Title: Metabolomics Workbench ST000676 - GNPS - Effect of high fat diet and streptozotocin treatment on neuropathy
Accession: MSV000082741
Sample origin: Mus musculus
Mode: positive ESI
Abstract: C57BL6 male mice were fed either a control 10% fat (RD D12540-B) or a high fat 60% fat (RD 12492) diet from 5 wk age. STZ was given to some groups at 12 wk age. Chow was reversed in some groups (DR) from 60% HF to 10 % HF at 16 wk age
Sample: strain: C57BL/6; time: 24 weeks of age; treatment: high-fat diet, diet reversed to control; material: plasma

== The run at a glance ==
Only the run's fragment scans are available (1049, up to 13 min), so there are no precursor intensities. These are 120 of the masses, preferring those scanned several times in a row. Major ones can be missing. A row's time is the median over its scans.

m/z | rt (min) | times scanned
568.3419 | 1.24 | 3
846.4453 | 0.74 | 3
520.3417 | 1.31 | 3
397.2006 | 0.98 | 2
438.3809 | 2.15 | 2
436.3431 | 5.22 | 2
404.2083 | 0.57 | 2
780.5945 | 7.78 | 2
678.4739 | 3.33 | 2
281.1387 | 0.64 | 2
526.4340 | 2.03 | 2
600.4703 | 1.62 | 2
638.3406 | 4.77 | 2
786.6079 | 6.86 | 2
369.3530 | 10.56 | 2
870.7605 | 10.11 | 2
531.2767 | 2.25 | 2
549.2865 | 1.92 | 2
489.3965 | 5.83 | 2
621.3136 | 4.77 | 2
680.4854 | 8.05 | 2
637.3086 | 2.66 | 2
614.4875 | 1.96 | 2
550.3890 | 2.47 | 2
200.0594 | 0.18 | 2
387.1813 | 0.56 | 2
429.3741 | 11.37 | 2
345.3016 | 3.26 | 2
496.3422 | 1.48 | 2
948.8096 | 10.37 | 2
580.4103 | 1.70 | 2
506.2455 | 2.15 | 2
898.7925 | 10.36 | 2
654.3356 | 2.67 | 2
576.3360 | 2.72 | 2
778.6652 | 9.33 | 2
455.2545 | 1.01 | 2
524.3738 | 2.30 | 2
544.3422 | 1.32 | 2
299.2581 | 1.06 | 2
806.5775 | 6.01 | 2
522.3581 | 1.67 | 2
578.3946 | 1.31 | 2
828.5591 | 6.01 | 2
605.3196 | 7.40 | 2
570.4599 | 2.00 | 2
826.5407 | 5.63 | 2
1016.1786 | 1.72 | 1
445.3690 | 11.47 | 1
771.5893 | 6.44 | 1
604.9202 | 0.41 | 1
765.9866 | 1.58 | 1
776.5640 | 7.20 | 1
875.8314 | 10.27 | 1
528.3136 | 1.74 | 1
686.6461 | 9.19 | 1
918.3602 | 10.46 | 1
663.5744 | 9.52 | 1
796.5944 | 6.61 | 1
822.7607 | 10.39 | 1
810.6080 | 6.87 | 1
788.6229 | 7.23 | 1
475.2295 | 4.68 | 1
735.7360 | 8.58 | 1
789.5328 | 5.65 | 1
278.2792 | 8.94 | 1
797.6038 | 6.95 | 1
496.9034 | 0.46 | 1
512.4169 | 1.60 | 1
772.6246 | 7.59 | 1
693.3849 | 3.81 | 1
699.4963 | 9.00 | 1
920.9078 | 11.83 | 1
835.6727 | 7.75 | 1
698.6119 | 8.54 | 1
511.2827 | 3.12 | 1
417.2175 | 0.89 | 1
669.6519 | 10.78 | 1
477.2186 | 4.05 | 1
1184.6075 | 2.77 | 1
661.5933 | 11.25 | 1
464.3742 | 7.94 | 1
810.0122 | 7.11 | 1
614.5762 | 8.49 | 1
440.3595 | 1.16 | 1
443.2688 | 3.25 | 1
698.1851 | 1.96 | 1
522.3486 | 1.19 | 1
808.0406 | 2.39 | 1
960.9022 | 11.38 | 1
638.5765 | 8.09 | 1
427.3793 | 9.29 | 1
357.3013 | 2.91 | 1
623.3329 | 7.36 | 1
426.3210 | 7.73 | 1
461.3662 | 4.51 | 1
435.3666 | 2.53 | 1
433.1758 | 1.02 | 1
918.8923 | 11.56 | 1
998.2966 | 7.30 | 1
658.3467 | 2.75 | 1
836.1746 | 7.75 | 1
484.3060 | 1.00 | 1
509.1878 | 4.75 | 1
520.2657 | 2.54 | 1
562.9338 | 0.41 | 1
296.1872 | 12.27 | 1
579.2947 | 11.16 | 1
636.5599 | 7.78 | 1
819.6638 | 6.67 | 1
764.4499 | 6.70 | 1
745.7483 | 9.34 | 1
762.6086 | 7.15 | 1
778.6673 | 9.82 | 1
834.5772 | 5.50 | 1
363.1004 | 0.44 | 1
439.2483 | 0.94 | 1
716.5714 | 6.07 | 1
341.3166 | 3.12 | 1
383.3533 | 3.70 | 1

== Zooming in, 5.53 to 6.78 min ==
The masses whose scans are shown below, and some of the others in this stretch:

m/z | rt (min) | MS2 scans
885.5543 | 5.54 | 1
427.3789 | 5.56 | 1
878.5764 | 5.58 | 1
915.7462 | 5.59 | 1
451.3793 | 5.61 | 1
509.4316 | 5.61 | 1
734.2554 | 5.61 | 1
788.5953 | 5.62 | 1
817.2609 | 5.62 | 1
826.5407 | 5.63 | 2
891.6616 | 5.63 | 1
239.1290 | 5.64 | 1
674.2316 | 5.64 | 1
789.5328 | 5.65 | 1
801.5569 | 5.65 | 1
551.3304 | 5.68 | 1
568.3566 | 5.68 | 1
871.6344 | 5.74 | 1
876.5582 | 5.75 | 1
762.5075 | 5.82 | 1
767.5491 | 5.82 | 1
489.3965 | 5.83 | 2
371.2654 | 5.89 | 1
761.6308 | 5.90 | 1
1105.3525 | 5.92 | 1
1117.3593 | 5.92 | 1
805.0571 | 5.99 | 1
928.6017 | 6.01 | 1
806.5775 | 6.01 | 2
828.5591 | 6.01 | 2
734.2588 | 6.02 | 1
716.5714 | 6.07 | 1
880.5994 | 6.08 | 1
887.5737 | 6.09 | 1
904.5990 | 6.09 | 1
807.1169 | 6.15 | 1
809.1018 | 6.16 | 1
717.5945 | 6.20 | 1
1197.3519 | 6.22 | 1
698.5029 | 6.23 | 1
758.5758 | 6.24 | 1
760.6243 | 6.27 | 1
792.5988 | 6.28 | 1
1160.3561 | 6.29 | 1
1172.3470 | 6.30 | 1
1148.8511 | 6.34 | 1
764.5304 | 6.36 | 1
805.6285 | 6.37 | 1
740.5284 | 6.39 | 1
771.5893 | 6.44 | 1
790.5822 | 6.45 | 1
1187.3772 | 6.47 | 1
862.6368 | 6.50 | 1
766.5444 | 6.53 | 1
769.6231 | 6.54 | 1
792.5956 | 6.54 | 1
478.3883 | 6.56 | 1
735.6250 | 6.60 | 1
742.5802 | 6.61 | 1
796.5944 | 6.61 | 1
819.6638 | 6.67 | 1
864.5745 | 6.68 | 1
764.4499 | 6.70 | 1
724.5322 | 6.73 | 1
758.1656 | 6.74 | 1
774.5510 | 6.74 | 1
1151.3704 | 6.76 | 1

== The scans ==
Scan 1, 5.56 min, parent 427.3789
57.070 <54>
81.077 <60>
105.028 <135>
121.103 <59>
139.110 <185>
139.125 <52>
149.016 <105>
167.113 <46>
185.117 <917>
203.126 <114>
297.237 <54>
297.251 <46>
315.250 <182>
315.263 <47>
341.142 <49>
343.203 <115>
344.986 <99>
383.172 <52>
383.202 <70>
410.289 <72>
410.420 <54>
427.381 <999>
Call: Ion C26H51O4+, likely [M+H]+ of C26H50O4; structure open. Likely class: Fatty Acyls.
Candidates for C26H50O4 [M+H]+, with the chance of each:
- bis (2ethylhexyl) sebacate, CCCCC(CC)COC(=O)CCCCCCCCC(=O)OCC(CC)CCCC, p=0.16
- Dioctyl sebacate, CCCCCCCCOC(=O)CCCCCCCCC(=O)OCCCCCCCC, p=0.12
- none of these, p=0.72
Annotated peaks:
- 57.070: C4H9+
- 139.110: C9H15O+
- 185.117: C10H17O3+
- 203.126: C10H19O4+
- 315.250: C18H35O4+
- 427.381: precursor

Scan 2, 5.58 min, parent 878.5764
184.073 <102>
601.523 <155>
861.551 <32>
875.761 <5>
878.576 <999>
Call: The ion is C45H85NO13P+. Likely class: Glycerophospholipids.
Annotated peaks:
- 184.073: C5H15NO4P+
- 601.523: C39H69O4+
- 861.551: C45H82O13P+
- 878.576: precursor

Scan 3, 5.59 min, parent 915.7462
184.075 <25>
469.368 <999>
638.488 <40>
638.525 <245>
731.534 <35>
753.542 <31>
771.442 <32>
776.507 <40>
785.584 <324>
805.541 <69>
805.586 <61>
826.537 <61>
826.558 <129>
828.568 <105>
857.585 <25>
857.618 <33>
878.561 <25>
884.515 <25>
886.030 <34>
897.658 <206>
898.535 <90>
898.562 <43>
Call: Ion C58H100NaO6+, likely [2M+Na]+ of C29H50O3; structure open. Another ion of the same compound would help confirm this.

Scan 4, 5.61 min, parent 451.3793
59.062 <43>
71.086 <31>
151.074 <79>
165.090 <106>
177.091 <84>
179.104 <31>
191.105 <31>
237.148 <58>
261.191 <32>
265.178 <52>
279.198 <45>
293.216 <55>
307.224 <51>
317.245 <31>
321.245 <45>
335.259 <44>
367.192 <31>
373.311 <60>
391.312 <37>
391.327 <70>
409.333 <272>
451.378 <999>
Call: Tentative composition C28H51O4+.
Annotated peaks:
- 71.086: C5H11+
- 151.074: C9H11O2+
- 165.090: C10H13O2+
- 177.091: C11H13O2+
- 191.105: C12H15O2+
- 237.148: C14H21O3+
- 265.178: C16H25O3+
- 307.224: C19H31O3+
- 321.245: C20H33O3+
- 335.259: C21H35O3+
- 373.311: C25H41O2+
- 409.333: C25H45O4+
- 451.378: precursor

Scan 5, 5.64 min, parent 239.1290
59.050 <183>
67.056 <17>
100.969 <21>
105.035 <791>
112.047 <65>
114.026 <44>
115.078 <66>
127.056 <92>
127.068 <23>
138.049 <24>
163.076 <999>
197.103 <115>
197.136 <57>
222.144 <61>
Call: Ranked ion formulas (unconfirmed): C13H19O4+ 0.66. The first would be C13H18O4 as [M+H]+. Assuming C13H19O4+: fragments: 163.076 C10H11O2+, 105.035 C7H5O+, 59.050 C3H7O+. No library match.

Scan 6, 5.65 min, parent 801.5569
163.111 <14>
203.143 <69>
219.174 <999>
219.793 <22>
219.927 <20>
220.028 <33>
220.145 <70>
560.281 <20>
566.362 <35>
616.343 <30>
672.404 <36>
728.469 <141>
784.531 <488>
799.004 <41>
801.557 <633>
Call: Tentatively Irganox 3114, CC(C)(C)c1cc(Cn2c(=O)n(Cc3cc(C(C)(C)C)c(O)c(C(C)(C)C)c3)c(=O)n(Cc3cc(C(C)(C)C)c(O)c(C(C)(C)C)c3)c2=O)cc(C(C)(C)C)c1O (C48H69N3O6, [M+NH4]+). Likely class: Benzene and substituted derivatives.
Candidates for C48H69N3O6 [M+NH4]+, with the chance of each:
- Irganox 3114, CC(C)(C)c1cc(Cn2c(=O)n(Cc3cc(C(C)(C)C)c(O)c(C(C)(C)C)c3)c(=O)n(Cc3cc(C(C)(C)C)c(O)c(C(C)(C)C)c3)c2=O)cc(C(C)(C)C)c1O, p=0.66
- none of these, p=0.34
Annotated peaks:
- 203.143: C14H19O+
- 219.174: C15H23O+
- 220.145: C12H18N3O+
- 784.531: C48H70N3O6+
- 801.557: precursor

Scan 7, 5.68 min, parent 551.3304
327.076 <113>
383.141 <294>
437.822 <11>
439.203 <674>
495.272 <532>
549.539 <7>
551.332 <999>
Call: Ion C34H48O4P+, likely [M+H]+ of C34H47O4P; structure open. Likely class: Organic phosphoric acids and derivatives.
Candidates for C34H47O4P [M+H]+, with the chance of each:
- bis(2,4-ditert-butylphenyl) phenyl phosphate, CC(C)(C)c1ccc(OP(=O)(Oc2ccccc2)Oc2ccc(C(C)(C)C)cc2C(C)(C)C)c(C(C)(C)C)c1, p=0.54
- none of these, p=0.46
Annotated peaks:
- 327.076: C18H16O4P+
- 383.141: C22H24O4P+
- 439.203: C26H32O4P+
- 551.332: precursor

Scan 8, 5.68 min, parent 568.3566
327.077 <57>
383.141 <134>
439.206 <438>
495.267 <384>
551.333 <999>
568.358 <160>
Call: Comes out with scan 7, and the two masses fit one molecule, C34H47O4P, as [M+H]+ there and [M+NH4]+ here. That would make the ion C34H51NO4P+.
Candidates for C34H47O4P [M+NH4]+, with the chance of each:
- bis(2,4-ditert-butylphenyl) phenyl phosphate, CC(C)(C)c1ccc(OP(=O)(Oc2ccccc2)Oc2ccc(C(C)(C)C)cc2C(C)(C)C)c(C(C)(C)C)c1, p=0.22
- CC(C)(C)c1ccc(OP(=O)(Oc2ccc(C(C)(C)C)cc2)Oc2ccc(C(C)(C)C)cc2C(C)(C)C)cc1 (in silico), p=0.12
- none of these, p=0.66
Annotated peaks:
- 327.077: C18H16O4P+
- 383.141: C22H24O4P+
- 439.206: C26H32O4P+
- 495.267: C30H40O4P+
- 551.333: C34H48O4P+
- 568.358: precursor

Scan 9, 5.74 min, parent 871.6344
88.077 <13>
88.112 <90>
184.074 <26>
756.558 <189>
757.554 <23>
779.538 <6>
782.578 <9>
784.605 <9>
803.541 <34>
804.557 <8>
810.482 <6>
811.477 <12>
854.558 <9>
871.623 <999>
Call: Fragments with one fitting formula: 88.112 C5H14N+, 88.077 C4H10NO+. Formula: undetermined. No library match.

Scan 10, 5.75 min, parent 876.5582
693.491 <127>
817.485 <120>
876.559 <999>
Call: Ion C50H80NNaO8P+, likely [M+Na]+ of C50H80NO8P; structure open. Likely class: Glycerophospholipids.

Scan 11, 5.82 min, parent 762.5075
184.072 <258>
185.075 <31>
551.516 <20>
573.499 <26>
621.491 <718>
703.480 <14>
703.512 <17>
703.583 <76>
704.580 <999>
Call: The ion is C43H73NO8P+.

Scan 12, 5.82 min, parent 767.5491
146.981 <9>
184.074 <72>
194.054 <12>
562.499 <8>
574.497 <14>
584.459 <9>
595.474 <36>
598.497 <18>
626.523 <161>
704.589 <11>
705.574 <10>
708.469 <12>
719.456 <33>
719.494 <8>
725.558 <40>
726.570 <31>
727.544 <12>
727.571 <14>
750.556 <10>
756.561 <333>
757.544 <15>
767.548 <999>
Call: Tentative composition C43H77NO8P+. What was isolated is the M+1 isotope of that ion.

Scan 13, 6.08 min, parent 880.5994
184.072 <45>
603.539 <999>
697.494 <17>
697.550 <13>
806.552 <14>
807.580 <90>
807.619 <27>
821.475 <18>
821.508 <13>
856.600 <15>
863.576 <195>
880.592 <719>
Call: The ion is C45H87NO13P+. Likely class: Glycerophospholipids.
Annotated peaks:
- 184.072: C5H15NO4P+
- 880.592: precursor

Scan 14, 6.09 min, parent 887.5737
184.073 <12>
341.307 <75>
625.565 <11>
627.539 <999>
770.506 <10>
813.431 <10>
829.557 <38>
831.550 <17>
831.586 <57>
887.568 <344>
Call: A weak lead: PI 38:4, C47H83O13P, [M+H]+.
Annotated peaks:
- 341.307: C21H41O3+
- 627.539: C41H71O4+
- 887.568: precursor

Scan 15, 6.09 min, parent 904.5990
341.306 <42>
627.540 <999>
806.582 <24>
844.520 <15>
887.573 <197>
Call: Appears at about the same time as scan 14, and together they fit one molecule, C47H83O13P, as [M+H]+ there and [M+NH4]+ here. The ion is then C47H87NO13P+.
Annotated peaks:
- 341.306: C21H41O3+

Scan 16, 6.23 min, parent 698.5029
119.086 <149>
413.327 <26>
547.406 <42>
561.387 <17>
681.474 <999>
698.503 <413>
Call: Tentative composition C42H68NO7+.
Candidates for C42H64O7 [M+NH4]+, with the chance of each:
- CCCCCCCCCCCCCCCCCC(=O)OCC(O)C1OC(c2ccc(C)c(C)c2)OC2COC(c3ccc(C)c(C)c3)OC21, p=0.14
- none of these, p=0.86
Annotated peaks:
- 119.086: C9H11+
- 681.474: C42H65O7+
- 698.503: precursor

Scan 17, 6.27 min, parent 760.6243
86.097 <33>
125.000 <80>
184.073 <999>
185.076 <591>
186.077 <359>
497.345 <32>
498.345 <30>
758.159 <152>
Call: Lipid: PC O-35:1 (C43H86NO7P, [M+H]+).
Annotated peaks:
- 125.000: C2H6O4P+
- 184.073: C5H15NO4P+
- 186.077: C8H12NO4+

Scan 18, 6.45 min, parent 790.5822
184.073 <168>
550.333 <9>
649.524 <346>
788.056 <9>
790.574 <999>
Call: Tentative composition C46H81NO7P+.

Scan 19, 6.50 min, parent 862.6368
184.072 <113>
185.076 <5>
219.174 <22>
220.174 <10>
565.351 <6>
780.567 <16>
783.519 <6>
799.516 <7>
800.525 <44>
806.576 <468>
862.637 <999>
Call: Tentative composition C50H89NO8P+.

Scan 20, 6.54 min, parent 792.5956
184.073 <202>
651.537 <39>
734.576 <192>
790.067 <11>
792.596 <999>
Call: Ion C46H83NO7P+, likely [M+H]+ of C46H82NO7P; structure open.
Annotated peaks:
- 184.073: C5H15NO4P+
- 792.596: precursor

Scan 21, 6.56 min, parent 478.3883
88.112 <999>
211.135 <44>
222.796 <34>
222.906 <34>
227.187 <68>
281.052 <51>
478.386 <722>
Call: Fragments with one fitting formula: 88.112 C5H14N+. Ranked ion formulas (unconfirmed): C29H52NO4+ 0.15. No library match.

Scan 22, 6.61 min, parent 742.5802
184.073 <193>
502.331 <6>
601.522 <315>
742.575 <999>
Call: Probably PC O-34:3, C42H80NO7P, as [M+H]+.
Annotated peaks:
- 184.073: C5H15NO4P+
- 601.522: C39H69O4+
- 742.575: precursor

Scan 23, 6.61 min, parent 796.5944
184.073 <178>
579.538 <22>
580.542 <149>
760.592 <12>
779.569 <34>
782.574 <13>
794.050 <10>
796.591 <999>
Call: Tentative composition C45H83NO8P+.
Annotated peaks:
- 184.073: C5H15NO4P+
- 579.538: C37H71O4+
- 580.542: C40H70NO+
- 782.574: C44H81NO8P+
- 796.591: precursor

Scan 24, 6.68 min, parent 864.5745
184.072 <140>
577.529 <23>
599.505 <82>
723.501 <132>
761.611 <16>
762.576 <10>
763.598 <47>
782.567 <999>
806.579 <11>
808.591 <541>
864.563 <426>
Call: Probably PS 40:3, C46H84NO10P, as [M+Na]+. Another ion of the same compound would help confirm this.

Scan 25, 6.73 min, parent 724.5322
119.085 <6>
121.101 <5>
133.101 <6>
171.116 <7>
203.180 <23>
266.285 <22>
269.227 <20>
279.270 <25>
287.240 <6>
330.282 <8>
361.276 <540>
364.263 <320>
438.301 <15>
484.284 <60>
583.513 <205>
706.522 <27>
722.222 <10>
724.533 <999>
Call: A weak lead: PE O-36:5, C41H74NO7P, [M+H]+.
Annotated peaks:
- 203.180: C15H23+
- 266.285: C18H36N+
- 279.270: C19H35O+
- 484.284: C25H43NO6P+
- 583.513: C39H67O3+
- 706.522: C41H73NO6P+
- 724.533: precursor

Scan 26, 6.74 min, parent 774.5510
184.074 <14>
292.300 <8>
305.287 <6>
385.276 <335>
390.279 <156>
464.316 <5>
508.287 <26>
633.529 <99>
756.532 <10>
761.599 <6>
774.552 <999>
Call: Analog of PE O-40:7; mass difference -2.0157, -H2. Formula C45H76NO7P, [M+H]+. Suggests two fewer hydrogens (one more ring or double bond). The link is tentative.
Annotated peaks:
- 756.532: C45H75NO6P+

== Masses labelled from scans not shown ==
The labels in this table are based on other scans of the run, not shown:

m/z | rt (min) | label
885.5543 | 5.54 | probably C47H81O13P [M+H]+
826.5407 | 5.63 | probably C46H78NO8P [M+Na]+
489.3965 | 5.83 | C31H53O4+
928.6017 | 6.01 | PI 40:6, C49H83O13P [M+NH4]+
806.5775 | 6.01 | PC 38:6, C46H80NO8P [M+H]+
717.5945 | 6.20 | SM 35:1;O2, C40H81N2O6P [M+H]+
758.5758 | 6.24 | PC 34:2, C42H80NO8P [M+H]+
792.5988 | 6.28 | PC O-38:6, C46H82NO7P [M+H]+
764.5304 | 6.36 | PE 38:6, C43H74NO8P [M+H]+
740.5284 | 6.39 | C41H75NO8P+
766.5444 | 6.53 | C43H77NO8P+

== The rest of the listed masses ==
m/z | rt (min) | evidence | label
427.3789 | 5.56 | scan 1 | probably C26H50O4 [M+H]+
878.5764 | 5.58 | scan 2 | C45H85NO13P+
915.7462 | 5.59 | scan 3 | probably C29H50O3 [2M+Na]+
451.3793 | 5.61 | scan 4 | tentatively C28H51O4+
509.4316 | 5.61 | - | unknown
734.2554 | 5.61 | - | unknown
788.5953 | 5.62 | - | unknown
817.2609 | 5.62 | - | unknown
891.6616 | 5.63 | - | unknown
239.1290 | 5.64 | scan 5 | unknown
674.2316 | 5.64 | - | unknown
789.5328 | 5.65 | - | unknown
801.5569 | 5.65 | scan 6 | tentatively Irganox 3114, C48H69N3O6 [M+NH4]+, usually a lab contaminant
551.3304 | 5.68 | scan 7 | probably C34H47O4P [M+H]+
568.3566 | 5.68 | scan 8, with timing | probably [M+NH4]+ of the molecule that gives 551.3304 (C34H47O4P)
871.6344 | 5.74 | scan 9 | unknown
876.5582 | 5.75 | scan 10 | probably C50H80NO8P [M+Na]+
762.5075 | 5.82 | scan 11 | probably C43H73NO8P+
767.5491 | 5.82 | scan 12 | perhaps an isotope peak of C43H77NO8P+
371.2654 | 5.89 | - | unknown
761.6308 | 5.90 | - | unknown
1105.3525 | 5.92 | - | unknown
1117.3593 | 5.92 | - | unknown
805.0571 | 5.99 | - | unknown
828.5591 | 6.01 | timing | probably [M+Na]+ of the molecule that gives 806.5775 (PC 38:6)
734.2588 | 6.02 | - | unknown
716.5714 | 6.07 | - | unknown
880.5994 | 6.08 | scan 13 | C45H87NO13P+
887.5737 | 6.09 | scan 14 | tentatively PI 38:4, C47H83O13P [M+H]+
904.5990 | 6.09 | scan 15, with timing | probably [M+NH4]+ of the molecule that gives 887.5737 (tentatively PI 38:4)
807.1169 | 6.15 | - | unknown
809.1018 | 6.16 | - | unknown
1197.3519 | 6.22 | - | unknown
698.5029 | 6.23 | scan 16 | tentatively C42H68NO7+
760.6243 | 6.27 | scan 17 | PC O-35:1, C43H86NO7P [M+H]+
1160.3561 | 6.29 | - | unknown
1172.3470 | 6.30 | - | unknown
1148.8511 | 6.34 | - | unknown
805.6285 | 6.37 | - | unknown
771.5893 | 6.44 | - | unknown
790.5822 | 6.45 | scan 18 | tentatively C46H81NO7P+
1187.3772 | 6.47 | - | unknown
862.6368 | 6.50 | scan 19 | tentatively C50H89NO8P+
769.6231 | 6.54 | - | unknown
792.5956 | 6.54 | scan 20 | probably C46H82NO7P [M+H]+
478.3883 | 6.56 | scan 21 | unknown
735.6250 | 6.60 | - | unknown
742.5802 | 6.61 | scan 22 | likely PC O-34:3, C42H80NO7P [M+H]+
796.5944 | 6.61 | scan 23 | tentatively C45H83NO8P+
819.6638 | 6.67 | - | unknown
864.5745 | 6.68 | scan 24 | likely PS 40:3, C46H84NO10P [M+Na]+
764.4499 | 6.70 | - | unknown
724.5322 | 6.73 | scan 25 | tentatively PE O-36:5, C41H74NO7P [M+H]+
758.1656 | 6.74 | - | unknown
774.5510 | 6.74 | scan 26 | probably C45H76NO7P [M+H]+
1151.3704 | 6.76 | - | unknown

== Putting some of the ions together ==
- At 5.68 min, 2 masses probably come from one molecule, C34H47O4P: 551.3304 [M+H]+ and 568.3566 [M+NH4]+.
- At 6.01 min, 2 masses probably come from one molecule, PC 38:6 (C46H80NO8P): 806.5775 [M+H]+ and 828.5591 [M+Na]+.
- At 6.09 min, 2 masses probably come from one molecule, tentatively PI 38:4 (C47H83O13P): 887.5737 [M+H]+ and 904.5990 [M+NH4]+.